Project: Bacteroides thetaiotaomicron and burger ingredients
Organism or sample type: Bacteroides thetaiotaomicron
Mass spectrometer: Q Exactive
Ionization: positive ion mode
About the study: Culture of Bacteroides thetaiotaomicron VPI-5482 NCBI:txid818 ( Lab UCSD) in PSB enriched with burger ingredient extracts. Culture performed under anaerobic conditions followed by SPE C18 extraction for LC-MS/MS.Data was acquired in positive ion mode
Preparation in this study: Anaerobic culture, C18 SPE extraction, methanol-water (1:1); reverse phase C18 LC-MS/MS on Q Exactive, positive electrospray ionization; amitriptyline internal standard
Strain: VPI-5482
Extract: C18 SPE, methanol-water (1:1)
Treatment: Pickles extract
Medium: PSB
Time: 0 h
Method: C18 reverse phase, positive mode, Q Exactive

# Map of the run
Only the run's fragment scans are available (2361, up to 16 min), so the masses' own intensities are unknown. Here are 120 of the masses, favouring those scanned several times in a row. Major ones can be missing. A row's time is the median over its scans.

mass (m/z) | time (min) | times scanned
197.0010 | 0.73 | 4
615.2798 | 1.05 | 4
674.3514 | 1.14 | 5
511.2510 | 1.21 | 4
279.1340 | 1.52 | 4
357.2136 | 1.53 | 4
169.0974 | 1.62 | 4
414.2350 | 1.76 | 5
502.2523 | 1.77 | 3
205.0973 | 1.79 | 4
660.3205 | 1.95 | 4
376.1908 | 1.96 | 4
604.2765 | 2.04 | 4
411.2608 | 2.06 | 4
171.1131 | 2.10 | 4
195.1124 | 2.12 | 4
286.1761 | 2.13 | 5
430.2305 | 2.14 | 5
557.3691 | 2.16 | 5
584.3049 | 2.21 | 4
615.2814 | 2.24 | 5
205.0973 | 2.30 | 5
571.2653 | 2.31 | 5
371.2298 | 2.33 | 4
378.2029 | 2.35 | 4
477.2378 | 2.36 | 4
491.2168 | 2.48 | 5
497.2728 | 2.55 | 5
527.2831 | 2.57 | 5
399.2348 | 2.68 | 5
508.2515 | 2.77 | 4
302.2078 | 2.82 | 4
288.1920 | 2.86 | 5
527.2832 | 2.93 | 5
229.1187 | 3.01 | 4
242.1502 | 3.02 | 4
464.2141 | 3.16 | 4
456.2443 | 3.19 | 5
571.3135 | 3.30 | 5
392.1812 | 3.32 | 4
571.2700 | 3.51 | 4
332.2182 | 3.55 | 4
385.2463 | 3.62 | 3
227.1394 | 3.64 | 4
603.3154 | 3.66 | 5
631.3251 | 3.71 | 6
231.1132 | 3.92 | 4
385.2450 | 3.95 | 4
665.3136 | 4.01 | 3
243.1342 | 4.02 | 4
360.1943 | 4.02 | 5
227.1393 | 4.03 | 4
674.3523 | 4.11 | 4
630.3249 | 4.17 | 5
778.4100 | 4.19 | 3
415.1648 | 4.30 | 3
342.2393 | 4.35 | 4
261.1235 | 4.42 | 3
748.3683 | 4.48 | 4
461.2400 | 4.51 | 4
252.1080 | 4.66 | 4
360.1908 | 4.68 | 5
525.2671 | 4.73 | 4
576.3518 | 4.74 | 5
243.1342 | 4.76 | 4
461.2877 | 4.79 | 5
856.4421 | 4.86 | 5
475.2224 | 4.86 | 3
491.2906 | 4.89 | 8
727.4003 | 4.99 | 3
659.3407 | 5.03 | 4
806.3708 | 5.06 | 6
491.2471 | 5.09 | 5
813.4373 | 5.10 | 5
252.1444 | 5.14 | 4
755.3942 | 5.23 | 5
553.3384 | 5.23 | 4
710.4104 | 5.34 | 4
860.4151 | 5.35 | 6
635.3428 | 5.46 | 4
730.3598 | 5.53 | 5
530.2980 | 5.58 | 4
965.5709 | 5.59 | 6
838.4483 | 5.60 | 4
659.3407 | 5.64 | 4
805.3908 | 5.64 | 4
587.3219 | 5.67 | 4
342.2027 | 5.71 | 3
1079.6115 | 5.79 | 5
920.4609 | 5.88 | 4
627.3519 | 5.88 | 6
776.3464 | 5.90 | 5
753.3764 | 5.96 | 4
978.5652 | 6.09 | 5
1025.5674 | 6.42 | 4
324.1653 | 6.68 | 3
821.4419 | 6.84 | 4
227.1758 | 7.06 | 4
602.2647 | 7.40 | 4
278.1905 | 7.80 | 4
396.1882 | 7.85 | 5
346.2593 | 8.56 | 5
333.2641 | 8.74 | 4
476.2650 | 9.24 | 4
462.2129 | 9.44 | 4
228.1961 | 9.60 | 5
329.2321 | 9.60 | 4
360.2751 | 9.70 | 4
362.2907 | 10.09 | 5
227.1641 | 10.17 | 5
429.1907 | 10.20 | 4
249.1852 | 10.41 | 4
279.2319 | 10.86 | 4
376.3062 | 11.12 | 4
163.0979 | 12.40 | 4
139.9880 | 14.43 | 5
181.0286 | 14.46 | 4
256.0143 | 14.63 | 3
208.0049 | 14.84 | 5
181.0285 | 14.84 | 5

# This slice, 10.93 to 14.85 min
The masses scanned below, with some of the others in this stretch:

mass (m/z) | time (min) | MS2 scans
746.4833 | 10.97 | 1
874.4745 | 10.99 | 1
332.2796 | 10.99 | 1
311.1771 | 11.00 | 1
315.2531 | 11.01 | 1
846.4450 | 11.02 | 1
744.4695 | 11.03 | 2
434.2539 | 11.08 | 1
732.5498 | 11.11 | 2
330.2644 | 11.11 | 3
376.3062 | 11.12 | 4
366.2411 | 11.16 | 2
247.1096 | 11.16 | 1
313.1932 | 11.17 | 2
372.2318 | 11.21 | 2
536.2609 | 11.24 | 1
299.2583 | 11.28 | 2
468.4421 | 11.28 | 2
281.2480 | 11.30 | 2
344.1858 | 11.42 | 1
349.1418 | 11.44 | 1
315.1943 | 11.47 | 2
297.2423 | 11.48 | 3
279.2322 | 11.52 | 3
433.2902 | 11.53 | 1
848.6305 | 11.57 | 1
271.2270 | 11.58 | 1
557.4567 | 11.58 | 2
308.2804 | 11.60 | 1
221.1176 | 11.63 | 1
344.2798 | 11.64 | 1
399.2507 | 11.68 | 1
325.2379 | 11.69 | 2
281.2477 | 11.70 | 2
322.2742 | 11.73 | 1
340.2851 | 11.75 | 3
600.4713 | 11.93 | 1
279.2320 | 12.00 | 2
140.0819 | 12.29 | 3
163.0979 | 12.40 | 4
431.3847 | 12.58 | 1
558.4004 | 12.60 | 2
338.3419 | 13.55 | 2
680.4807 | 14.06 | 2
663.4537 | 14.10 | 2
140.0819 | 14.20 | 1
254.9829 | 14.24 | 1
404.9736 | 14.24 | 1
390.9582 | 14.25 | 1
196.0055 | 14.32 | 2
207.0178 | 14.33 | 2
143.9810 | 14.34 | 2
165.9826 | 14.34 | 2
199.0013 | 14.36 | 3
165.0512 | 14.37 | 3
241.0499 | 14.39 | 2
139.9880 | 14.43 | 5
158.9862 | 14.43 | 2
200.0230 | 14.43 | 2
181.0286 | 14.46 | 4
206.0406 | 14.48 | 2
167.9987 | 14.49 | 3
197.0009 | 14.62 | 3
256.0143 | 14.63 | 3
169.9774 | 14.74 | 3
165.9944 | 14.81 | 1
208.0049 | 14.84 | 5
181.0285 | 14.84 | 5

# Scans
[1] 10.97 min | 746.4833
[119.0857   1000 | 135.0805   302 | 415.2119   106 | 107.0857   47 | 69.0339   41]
Tentative formulas, best first: C42H68NO10+ 0.57. If right, neutral C42H67NO10, [M+H]+. Assuming C42H68NO10+: peaks explained: 415.2119 C24H31O6+, 135.0805 C9H11O+, 119.0857 C9H11+, 107.0857 C8H11+, 69.0339 C4H5O+.

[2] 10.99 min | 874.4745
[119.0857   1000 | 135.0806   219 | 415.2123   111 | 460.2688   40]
Low-mass fragments fit 135.0806 C9H11O+, 119.0857 C9H11+.

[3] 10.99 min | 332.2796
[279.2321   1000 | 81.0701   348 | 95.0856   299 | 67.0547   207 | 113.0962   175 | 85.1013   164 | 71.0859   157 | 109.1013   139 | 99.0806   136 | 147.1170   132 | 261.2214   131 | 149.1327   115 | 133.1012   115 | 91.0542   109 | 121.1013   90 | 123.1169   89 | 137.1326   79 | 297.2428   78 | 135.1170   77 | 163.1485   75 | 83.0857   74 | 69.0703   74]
C18H38NO4+; most likely C18H34O4 as [M+NH4]+. No structure assigned.
Assigned peaks: m/z 297.2428 C18H33O3+ loss of H2O + NH3 | m/z 279.2321 C18H31O2+ loss of 2 H2O + NH3 | m/z 261.2214 C18H29O+ | m/z 163.1485 C12H19+ | m/z 149.1327 C11H17+ | m/z 147.1170 C11H15+ | m/z 137.1326 C10H17+ | m/z 135.1170 C10H15+ | m/z 133.1012 C10H13+ | m/z 123.1169 C9H15+ | m/z 121.1013 C9H13+ | m/z 113.0962 C7H13O+ | m/z 109.1013 C8H13+ | m/z 99.0806 C6H11O+ | m/z 95.0856 C7H11+ | m/z 91.0542 C7H7+ | m/z 85.1013 C6H13+ | m/z 83.0857 C6H11+ | m/z 81.0701 C6H9+ | m/z 71.0859 C5H11+ | m/z 69.0703 C5H9+ | m/z 67.0547 C5H7+

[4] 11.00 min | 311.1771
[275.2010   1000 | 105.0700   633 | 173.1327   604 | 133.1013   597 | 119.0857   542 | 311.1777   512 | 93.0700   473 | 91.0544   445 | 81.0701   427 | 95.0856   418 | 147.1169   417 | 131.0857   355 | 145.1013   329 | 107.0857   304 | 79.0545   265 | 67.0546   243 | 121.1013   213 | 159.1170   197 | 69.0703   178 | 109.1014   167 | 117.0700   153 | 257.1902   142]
Tentative composition C18H28ClO2+.
Assigned peaks: m/z 311.1777 precursor | m/z 275.2010 C18H27O2+ loss of HCl | m/z 257.1902 C18H25O+ | m/z 173.1327 C13H17+ loss of C5H11ClO2 | m/z 159.1170 C12H15+ loss of C6H13ClO2 | m/z 147.1169 C11H15+ loss of C7H13ClO2 | m/z 145.1013 C11H13+ loss of C7H15ClO2 | m/z 133.1013 C10H13+ loss of C8H15ClO2 | m/z 131.0857 C10H11+ loss of C8H17ClO2 | m/z 121.1013 C9H13+ loss of C9H15ClO2 | m/z 119.0857 C9H11+ loss of C9H17ClO2 | m/z 117.0700 C9H9+ loss of C9H19ClO2 | m/z 109.1014 C8H13+ | m/z 107.0857 C8H11+ | m/z 105.0700 C8H9+ | m/z 95.0856 C7H11+ | m/z 93.0700 C7H9+ | m/z 91.0544 C7H7+ | m/z 81.0701 C6H9+ | m/z 79.0545 C6H7+ | m/z 69.0703 C5H9+ | m/z 67.0546 C5H7+

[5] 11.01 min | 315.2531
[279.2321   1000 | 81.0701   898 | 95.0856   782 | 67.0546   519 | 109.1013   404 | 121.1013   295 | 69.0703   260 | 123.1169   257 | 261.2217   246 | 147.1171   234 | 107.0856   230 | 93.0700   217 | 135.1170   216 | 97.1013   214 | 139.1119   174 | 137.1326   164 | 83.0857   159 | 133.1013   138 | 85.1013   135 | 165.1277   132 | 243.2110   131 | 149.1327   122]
Appears at about the same time as scan 3, and the two masses fit one molecule, C18H34O4, as [M+NH4]+ there and [M+H]+ here. So this ion is probably C18H35O4+.
Assigned peaks: m/z 279.2321 C18H31O2+ loss of 2 H2O | m/z 261.2217 C18H29O+ loss of 3 H2O | m/z 243.2110 C18H27+ | m/z 165.1277 C11H17O+ | m/z 149.1327 C11H17+ | m/z 147.1171 C11H15+ | m/z 139.1119 C9H15O+ loss of C9H20O3 | m/z 137.1326 C10H17+ loss of C8H18O4 | m/z 135.1170 C10H15+ | m/z 133.1013 C10H13+ | m/z 123.1169 C9H15+ loss of C9H20O4 | m/z 121.1013 C9H13+ | m/z 109.1013 C8H13+ | m/z 107.0856 C8H11+ | m/z 97.1013 C7H13+ | m/z 95.0856 C7H11+ | m/z 93.0700 C7H9+ | m/z 85.1013 C6H13+ | m/z 83.0857 C6H11+ | m/z 81.0701 C6H9+ | m/z 69.0703 C5H9+ | m/z 67.0546 C5H7+

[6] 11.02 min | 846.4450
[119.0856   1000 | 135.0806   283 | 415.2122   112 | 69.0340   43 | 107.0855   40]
Low-mass fragments fit 135.0806 C9H11O+, 119.0856 C9H11+.

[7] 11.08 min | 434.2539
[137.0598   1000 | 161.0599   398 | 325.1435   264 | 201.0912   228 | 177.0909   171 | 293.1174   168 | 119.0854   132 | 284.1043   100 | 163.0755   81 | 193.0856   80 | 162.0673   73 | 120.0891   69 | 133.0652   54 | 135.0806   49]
C24H36NO6+; most likely C24H32O6 as [M+NH4]+. No structure assigned.
Assigned peaks: m/z 201.0912 C13H13O2+ | m/z 193.0856 C11H13O3+ | m/z 177.0909 C11H13O2+ | m/z 163.0755 C10H11O2+ | m/z 161.0599 C10H9O2+ | m/z 137.0598 C8H9O2+ | m/z 135.0806 C9H11O+ | m/z 133.0652 C9H9O+ | m/z 119.0854 C9H11+
Ranked candidates for C24H32O6 [M+NH4]+: 0.17 C=CCc1ccc(OC(CO)C(OCCCC)c2ccc(O)c(OC)c2)c(OC)c1 (in silico) | 0.83 none of these

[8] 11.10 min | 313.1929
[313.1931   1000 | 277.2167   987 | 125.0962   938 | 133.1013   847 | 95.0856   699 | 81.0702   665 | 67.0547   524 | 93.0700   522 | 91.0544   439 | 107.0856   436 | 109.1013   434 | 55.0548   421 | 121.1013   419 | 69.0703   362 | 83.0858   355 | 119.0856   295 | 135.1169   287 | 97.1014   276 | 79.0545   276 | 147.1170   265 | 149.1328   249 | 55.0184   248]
Losses from the precursor: HCl to 277.2167. Low-mass fragments fit 149.1328 C11H17+, 147.1170 C11H15+, 135.1169 C10H15+, 133.1013 C10H13+, 125.0962 C8H13O+, 121.1013 C9H13+, 119.0856 C9H11+, 109.1013 C8H13+, 107.0856 C8H11+, 97.1014 C7H13+, 95.0856 C7H11+, 93.0700 C7H9+, 91.0544 C7H7+, 83.0858 C6H11+, 81.0702 C6H9+, 79.0545 C6H7+, 69.0703 C5H9+, 67.0547 C5H7+, 55.0548 C4H7+, 55.0184 C3H3O+. Often a marker: 91.0544 (benzyl or tropylium); isomers are possible.

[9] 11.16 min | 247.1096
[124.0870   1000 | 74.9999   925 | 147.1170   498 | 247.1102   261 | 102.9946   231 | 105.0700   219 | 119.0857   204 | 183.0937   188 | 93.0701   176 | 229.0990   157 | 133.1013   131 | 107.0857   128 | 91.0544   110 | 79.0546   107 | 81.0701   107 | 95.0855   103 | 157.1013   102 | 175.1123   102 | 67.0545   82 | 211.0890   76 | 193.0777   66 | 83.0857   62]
Tentative composition C12H20ClO3+.
Assigned peaks: m/z 247.1102 precursor | m/z 229.0990 C12H18ClO2+ loss of H2O | m/z 211.0890 C12H16ClO+ loss of 2 H2O | m/z 193.0777 C12H14Cl+ loss of 3 H2O | m/z 183.0937 C11H16Cl+ loss of CH2O2 + H2O | m/z 175.1123 C12H15O+ | m/z 157.1013 C12H13+ | m/z 147.1170 C11H15+ | m/z 133.1013 C10H13+ | m/z 119.0857 C9H11+ | m/z 107.0857 C8H11+ loss of C4H9ClO3 | m/z 105.0700 C8H9+ | m/z 102.9946 C4H4ClO+ loss of C8H16O2 | m/z 95.0855 C7H11+ loss of C5H9ClO3 | m/z 93.0701 C7H9+ loss of C5H11ClO3 | m/z 91.0544 C7H7+ | m/z 83.0857 C6H11+ loss of C6H9ClO3 | m/z 81.0701 C6H9+ loss of C6H11ClO3 | m/z 79.0546 C6H7+ loss of C6H13ClO3 | m/z 74.9999 C3H4Cl+ loss of C9H16O3 | m/z 67.0545 C5H7+ loss of C7H13ClO3

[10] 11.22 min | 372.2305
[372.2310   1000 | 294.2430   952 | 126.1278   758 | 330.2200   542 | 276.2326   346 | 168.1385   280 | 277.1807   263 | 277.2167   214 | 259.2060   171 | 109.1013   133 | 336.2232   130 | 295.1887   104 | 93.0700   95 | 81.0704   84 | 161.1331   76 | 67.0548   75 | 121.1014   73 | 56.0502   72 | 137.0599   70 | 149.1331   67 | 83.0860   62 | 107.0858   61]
Losses from the precursor: C2H2O to 330.2200. Low-mass fragments fit 168.1385 C10H18NO+, 161.1331 C12H17+, 149.1331 C11H17+, 126.1278 C8H16N+, 121.1014 C9H13+, 109.1013 C8H13+, 107.0858 C8H11+, 93.0700 C7H9+, 83.0860 C6H11+, 81.0704 C6H9+, 67.0548 C5H7+.

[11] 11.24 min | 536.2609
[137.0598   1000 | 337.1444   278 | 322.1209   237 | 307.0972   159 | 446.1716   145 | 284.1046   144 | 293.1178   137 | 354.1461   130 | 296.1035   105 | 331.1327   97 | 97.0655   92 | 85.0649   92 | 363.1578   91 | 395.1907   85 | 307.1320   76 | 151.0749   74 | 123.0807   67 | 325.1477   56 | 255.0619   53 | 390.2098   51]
Low-mass fragments fit 123.0807 C8H11O+, 97.0655 C6H9O+, 85.0649 C5H9O+.

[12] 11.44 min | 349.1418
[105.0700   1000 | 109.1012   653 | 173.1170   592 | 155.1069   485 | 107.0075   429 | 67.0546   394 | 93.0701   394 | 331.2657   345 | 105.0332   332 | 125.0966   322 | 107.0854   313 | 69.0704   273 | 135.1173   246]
C20H22NaO4+; most likely C20H22O4 as [M+Na]+. No structure assigned. Another ion of the same compound would help confirm this.
Assigned peaks: m/z 173.1170 C9H17O3+ loss of C11H5NaO | m/z 155.1069 C9H15O2+ loss of C11H7NaO2 | m/z 135.1173 C10H15+ | m/z 125.0966 C8H13O+ | m/z 109.1012 C8H13+ | m/z 107.0854 C8H11+ | m/z 105.0700 C8H9+ | m/z 105.0332 C7H5O+ | m/z 93.0701 C7H9+ | m/z 69.0704 C5H9+ | m/z 67.0546 C5H7+

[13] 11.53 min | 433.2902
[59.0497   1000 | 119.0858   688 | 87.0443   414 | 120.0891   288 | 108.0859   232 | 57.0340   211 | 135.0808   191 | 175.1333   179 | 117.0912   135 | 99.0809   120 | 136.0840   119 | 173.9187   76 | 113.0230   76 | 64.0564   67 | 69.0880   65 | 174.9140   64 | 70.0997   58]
Low-mass fragments fit 135.0808 C9H11O+, 119.0858 C9H11+, 117.0912 C6H13O2+, 113.0230 C5H5O3+, 99.0809 C6H11O+, 87.0443 C4H7O2+, 59.0497 C3H7O+, 57.0340 C3H5O+. Tentative formulas, best first: C21H41N2O7+ 0.23.

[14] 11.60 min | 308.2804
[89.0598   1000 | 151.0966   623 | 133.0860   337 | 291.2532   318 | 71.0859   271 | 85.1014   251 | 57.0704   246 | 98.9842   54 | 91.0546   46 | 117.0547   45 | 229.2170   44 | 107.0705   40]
C16H38NO4+; most likely C16H34O4 as [M+NH4]+. No structure assigned.
Assigned peaks: m/z 291.2532 C16H35O4+ loss of NH3 | m/z 229.2170 C14H29O2+ | m/z 151.0966 C6H15O4+ loss of C10H23N | m/z 117.0547 C5H9O3+ | m/z 107.0705 C4H11O3+ | m/z 91.0546 C7H7+ | m/z 85.1014 C6H13+ | m/z 71.0859 C5H11+ | m/z 57.0704 C4H9+
Ranked candidates for C16H34O4 [M+NH4]+: 0.49 2-[2-(2-decoxyethoxy)ethoxy]ethanol, CCCCCCCCCCOCCOCCOCCO | 0.14 2-[2-[2-(8-methylnonoxy)ethoxy]ethoxy]ethanol, CC(C)CCCCCCCOCCOCCOCCO | 0.06 2-[2-[2-(3-methylnonoxy)ethoxy]ethoxy]ethanol, CCCCCCC(C)CCOCCOCCOCCO | 0.04 2-[2-[2-(7-methylnonoxy)ethoxy]ethoxy]ethanol, CCC(C)CCCCCCOCCOCCOCCO | 0.27 none of these

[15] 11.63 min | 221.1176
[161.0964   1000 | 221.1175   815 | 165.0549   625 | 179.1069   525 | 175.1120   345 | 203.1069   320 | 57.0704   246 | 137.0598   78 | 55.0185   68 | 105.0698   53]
C13H17O3+; most likely C13H16O3 as [M+H]+. No structure assigned.
Assigned peaks: m/z 221.1175 precursor | m/z 203.1069 C13H15O2+ loss of H2O | m/z 179.1069 C11H15O2+ loss of C2H2O | m/z 175.1120 C12H15O+ loss of CH2O2 | m/z 165.0549 C9H9O3+ loss of C4H8 | m/z 161.0964 C11H13O+ loss of C2H4O2 | m/z 137.0598 C8H9O2+ loss of C5H8O | m/z 105.0698 C8H9+ loss of C5H8O3 | m/z 57.0704 C4H9+ loss of C9H8O3 | m/z 55.0185 C3H3O+ loss of C10H14O2
Ranked candidates for C13H16O3 [M+H]+: 0.29 CC(=O)C=CC12OC1(C)C=CC(=O)C2(C)C | 0.05 7-tert-butyl-1-oxaspiro[4.5]deca-6,9-diene-2,8-dione, CC(C)(C)C1=CC2(C=CC1=O)CCC(=O)O2 | 0.66 none of these

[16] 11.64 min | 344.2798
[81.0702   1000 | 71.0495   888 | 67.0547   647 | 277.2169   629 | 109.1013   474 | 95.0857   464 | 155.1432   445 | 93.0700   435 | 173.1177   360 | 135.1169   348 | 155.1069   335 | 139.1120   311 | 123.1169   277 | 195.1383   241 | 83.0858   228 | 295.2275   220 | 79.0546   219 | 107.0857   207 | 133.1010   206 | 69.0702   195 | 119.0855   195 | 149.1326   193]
Composition C19H38NO4+; not identified further.
Assigned peaks: m/z 295.2275 C18H31O3+ | m/z 277.2169 C18H29O2+ | m/z 173.1177 C9H17O3+ loss of C10H21NO | m/z 155.1432 C10H19O+ loss of C9H19NO3 | m/z 155.1069 C9H15O2+ loss of C10H23NO2 | m/z 149.1326 C11H17+ | m/z 139.1120 C9H15O+ | m/z 135.1169 C10H15+ | m/z 133.1010 C10H13+ | m/z 123.1169 C9H15+ | m/z 119.0855 C9H11+ | m/z 109.1013 C8H13+ | m/z 107.0857 C8H11+ | m/z 95.0857 C7H11+ | m/z 93.0700 C7H9+ | m/z 83.0858 C6H11+ | m/z 81.0702 C6H9+ | m/z 79.0546 C6H7+ | m/z 71.0495 C4H7O+ | m/z 69.0702 C5H9+ | m/z 67.0547 C5H7+

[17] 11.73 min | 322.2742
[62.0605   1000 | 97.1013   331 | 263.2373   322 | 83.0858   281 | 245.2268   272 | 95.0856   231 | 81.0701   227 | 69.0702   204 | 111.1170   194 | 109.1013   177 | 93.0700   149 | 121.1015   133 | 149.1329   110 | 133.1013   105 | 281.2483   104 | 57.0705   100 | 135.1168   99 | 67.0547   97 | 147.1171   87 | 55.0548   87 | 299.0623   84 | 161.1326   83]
Lipid: NAE 18:3 (C20H35NO2, [M+H]+).
Assigned peaks: m/z 281.2483 C18H33O2+ loss of C2H3N | m/z 263.2373 C18H31O+ loss of C2H5NO | m/z 245.2268 C18H29+ loss of C2H7NO2 | m/z 161.1326 C12H17+ loss of C8H19NO2 | m/z 149.1329 C11H17+ loss of C9H19NO2 | m/z 147.1171 C11H15+ loss of C9H21NO2 | m/z 135.1168 C10H15+ loss of C10H21NO2 | m/z 133.1013 C10H13+ loss of C10H23NO2 | m/z 121.1015 C9H13+ | m/z 111.1170 C8H15+ | m/z 109.1013 C8H13+ | m/z 97.1013 C7H13+ | m/z 95.0856 C7H11+ | m/z 93.0700 C7H9+ | m/z 83.0858 C6H11+ | m/z 81.0701 C6H9+ | m/z 69.0702 C5H9+ | m/z 67.0547 C5H7+ | m/z 62.0605 C2H8NO+ | m/z 57.0705 C4H9+ | m/z 55.0548 C4H7+

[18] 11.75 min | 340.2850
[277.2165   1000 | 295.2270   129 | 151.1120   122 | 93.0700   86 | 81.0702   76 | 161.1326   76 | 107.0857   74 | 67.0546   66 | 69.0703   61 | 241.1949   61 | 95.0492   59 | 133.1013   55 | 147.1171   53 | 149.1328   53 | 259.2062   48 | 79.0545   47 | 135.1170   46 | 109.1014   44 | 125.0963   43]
C20H38NO3+; most likely C20H34O3 as [M+NH4]+. No structure assigned.
Assigned peaks: m/z 295.2270 C18H31O3+ loss of C2H7N | m/z 277.2165 C18H29O2+ | m/z 259.2062 C18H27O+ | m/z 241.1949 C18H25+ | m/z 161.1326 C12H17+ | m/z 151.1120 C10H15O+ loss of C10H23NO2 | m/z 149.1328 C11H17+ loss of C9H21NO3 | m/z 147.1171 C11H15+ | m/z 135.1170 C10H15+ | m/z 133.1013 C10H13+ | m/z 125.0963 C8H13O+ | m/z 109.1014 C8H13+ | m/z 107.0857 C8H11+ | m/z 95.0492 C6H7O+ | m/z 93.0700 C7H9+ | m/z 81.0702 C6H9+ | m/z 79.0545 C6H7+ | m/z 69.0703 C5H9+ | m/z 67.0546 C5H7+

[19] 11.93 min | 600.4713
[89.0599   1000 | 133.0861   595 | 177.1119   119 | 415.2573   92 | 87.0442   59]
[M+NH4]+ of C30H62O10; probably Polidocanol, CCCCCCCCCCCCOCCOCCOCCOCCOCCOCCOCCOCCOCCO or a near isomer. Likely class: Organooxygen compounds.
Assigned peaks: m/z 177.1119 C8H17O4+ | m/z 133.0861 C6H13O3+ | m/z 89.0599 C4H9O2+ | m/z 87.0442 C4H7O2+

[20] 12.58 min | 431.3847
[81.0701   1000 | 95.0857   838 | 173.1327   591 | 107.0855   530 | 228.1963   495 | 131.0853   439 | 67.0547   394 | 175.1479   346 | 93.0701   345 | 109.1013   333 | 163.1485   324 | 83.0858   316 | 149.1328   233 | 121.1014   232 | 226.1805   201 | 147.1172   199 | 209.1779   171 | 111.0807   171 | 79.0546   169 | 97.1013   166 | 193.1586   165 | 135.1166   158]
Tentative formulas, best first: C24H51N2O4+ 0.72. Assuming C24H51N2O4+: fragment formulas: 228.1963 C13H26NO2+, 226.1805 C13H24NO2+, 193.1586 C13H21O+, 175.1479 C13H19+, 173.1327 C13H17+, 163.1485 C12H19+, 149.1328 C11H17+, 147.1172 C11H15+, 135.1166 C10H15+, 131.0853 C10H11+, 121.1014 C9H13+, 111.0807 C7H11O+, 109.1013 C8H13+, 107.0855 C8H11+, 97.1013 C7H13+, 95.0857 C7H11+, 93.0701 C7H9+, 83.0858 C6H11+, 81.0701 C6H9+, 79.0546 C6H7+, 67.0547 C5H7+.

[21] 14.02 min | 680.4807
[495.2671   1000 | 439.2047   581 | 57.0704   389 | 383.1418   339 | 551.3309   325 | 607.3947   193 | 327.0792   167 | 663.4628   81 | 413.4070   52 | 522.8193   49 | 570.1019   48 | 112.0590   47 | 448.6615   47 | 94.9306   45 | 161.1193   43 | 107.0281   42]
[M+NH4]+ of C42H63O4P: Tris(2,4-di-tert-butylphenyl)phosphate, CC(C)(C)c1ccc(OP(=O)(Oc2ccc(C(C)(C)C)cc2C(C)(C)C)Oc2ccc(C(C)(C)C)cc2C(C)(C)C)c(C(C)(C)C)c1, or an isomer much like it.
Assigned peaks: m/z 551.3309 C34H48O4P+ loss of C8H19N | m/z 495.2671 C30H40O4P+ loss of C12H27N | m/z 439.2047 C26H32O4P+ | m/z 383.1418 C22H24O4P+ | m/z 327.0792 C18H16O4P+ | m/z 57.0704 C4H9+
Ranked candidates for C42H63O4P [M+NH4]+: 0.49 Tris(2,4-di-tert-butylphenyl)phosphate, CC(C)(C)c1ccc(OP(=O)(Oc2ccc(C(C)(C)C)cc2C(C)(C)C)Oc2ccc(C(C)(C)C)cc2C(C)(C)C)c(C(C)(C)C)c1 | 0.51 none of these

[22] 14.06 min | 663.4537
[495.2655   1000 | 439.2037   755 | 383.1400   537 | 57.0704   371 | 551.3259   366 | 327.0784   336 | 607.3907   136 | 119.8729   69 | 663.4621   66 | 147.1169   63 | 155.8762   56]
Elutes with scan 21, and together they fit one molecule, C42H63O4P, as [M+NH4]+ there and [M+H]+ here. [M+H]+ of C42H63O4P; probably Tris(2,4-di-tert-butylphenyl)phosphate, CC(C)(C)c1ccc(OP(=O)(Oc2ccc(C(C)(C)C)cc2C(C)(C)C)Oc2ccc(C(C)(C)C)cc2C(C)(C)C)c(C(C)(C)C)c1 or a near isomer.
Assigned peaks: m/z 663.4621 precursor | m/z 607.3907 C38H56O4P+ loss of C4H8 | m/z 495.2655 C30H40O4P+ loss of C12H24 | m/z 439.2037 C26H32O4P+ | m/z 383.1400 C22H24O4P+ | m/z 327.0784 C18H16O4P+ | m/z 147.1169 C11H15+ | m/z 57.0704 C4H9+
Ranked candidates for C42H63O4P [M+H]+: 0.31 Tris(2,4-di-tert-butylphenyl)phosphate, CC(C)(C)c1ccc(OP(=O)(Oc2ccc(C(C)(C)C)cc2C(C)(C)C)Oc2ccc(C(C)(C)C)cc2C(C)(C)C)c(C(C)(C)C)c1 | 0.05 tris(3,5-ditert-butylphenyl) phosphate, CC(C)(C)c1cc(OP(=O)(Oc2cc(C(C)(C)C)cc(C(C)(C)C)c2)Oc2cc(C(C)(C)C)cc(C(C)(C)C)c2)cc(C(C)(C)C)c1 | 0.05 tris[2-(2,4,4-trimethylpentan-2-yl)phenyl] phosphate, CC(C)(C)CC(C)(C)c1ccccc1OP(=O)(Oc1ccccc1C(C)(C)CC(C)(C)C)Oc1ccccc1C(C)(C)CC(C)(C)C | 0.59 none of these

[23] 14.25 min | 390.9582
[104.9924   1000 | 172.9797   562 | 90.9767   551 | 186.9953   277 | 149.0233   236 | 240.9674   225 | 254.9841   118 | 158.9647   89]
Reads as inorganic or metal-containing ion.

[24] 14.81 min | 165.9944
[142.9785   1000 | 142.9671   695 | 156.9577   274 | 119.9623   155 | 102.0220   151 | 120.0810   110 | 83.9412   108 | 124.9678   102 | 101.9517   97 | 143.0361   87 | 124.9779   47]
Reads as inorganic or metal-containing ion.

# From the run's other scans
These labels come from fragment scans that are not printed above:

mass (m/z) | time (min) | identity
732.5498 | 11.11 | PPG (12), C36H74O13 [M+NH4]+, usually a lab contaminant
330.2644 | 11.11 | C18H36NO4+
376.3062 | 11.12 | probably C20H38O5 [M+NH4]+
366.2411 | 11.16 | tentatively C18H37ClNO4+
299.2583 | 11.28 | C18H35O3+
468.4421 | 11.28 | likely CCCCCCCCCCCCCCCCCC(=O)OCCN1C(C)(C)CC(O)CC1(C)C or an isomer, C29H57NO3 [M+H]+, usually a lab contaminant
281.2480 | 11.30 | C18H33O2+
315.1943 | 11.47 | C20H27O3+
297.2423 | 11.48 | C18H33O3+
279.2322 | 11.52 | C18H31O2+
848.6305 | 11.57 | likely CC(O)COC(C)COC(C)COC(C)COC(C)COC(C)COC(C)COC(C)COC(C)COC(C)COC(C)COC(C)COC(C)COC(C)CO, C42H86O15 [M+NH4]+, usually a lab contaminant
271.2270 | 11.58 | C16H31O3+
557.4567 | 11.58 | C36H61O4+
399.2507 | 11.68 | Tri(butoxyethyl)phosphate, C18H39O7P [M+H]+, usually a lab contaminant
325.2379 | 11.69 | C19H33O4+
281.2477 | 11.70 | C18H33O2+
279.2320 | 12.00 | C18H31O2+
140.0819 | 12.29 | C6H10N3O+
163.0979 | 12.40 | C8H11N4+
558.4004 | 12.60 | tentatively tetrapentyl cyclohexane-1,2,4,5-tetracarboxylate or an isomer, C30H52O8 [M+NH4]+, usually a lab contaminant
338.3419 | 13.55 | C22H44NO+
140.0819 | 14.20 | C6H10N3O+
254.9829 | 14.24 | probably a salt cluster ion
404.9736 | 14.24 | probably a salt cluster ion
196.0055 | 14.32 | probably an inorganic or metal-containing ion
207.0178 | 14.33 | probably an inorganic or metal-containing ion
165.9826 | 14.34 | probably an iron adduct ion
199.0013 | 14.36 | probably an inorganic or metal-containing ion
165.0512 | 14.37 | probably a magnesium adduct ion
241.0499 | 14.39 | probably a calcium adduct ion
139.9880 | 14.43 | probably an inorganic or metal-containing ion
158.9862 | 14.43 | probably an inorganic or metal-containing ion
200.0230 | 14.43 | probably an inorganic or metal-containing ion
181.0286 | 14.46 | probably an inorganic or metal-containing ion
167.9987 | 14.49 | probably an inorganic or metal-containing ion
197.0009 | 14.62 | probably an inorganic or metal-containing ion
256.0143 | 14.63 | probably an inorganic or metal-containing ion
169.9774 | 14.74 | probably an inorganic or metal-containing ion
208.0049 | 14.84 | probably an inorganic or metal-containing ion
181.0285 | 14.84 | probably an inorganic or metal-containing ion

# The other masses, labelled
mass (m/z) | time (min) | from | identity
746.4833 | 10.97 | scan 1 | unknown
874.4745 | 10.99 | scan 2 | unknown
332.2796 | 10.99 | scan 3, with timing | probably [M+NH4]+ of the molecule that gives 315.2531 (C18H34O4)
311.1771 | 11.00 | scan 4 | tentatively C18H28ClO2+
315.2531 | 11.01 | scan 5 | probably C18H34O4 [M+H]+
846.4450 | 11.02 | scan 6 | unknown
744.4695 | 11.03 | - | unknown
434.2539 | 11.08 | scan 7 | probably C24H32O6 [M+NH4]+
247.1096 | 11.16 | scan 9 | tentatively C12H20ClO3+
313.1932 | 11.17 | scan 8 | unknown
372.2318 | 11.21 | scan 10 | unknown
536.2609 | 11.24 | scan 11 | unknown
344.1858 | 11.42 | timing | probably [M+NH4]+ of the molecule that gives 349.1418 (C20H22O4)
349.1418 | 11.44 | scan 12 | probably C20H22O4 [M+Na]+
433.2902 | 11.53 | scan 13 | unknown
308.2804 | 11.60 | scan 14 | probably C16H34O4 [M+NH4]+, in a PEG-type series, so probably a contaminant
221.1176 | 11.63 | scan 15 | probably C13H16O3 [M+H]+
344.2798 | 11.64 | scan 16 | C19H38NO4+
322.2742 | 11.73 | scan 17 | NAE 18:3, C20H35NO2 [M+H]+
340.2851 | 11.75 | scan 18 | probably C20H34O3 [M+NH4]+
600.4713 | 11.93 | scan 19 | likely Polidocanol or an isomer, C30H62O10 [M+NH4]+, usually a lab contaminant
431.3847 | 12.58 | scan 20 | unknown
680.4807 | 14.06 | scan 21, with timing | probably [M+NH4]+ of the molecule that gives 663.4537 (likely Tris(2,4-di-tert-butylphenyl)phosphate or an isomer), usually a lab contaminant
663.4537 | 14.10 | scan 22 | likely Tris(2,4-di-tert-butylphenyl)phosphate or an isomer, C42H63O4P [M+H]+, usually a lab contaminant
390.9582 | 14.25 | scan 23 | probably an inorganic or metal-containing ion
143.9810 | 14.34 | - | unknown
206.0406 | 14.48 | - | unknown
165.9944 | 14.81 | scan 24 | probably an inorganic or metal-containing ion

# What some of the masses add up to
- At 11.01 min, 2 masses probably come from one molecule, C18H34O4: 315.2531 [M+H]+ and 332.2796 [M+NH4]+.
- At 11.44 min, 2 masses probably come from one molecule, C20H22O4: 349.1418 [M+Na]+ and 344.1858 [M+NH4]+.
- At 14.10 min, 2 masses probably come from one molecule, likely Tris(2,4-di-tert-butylphenyl)phosphate or an isomer (C42H63O4P), usually a lab contaminant: 663.4537 [M+H]+ and 680.4807 [M+NH4]+.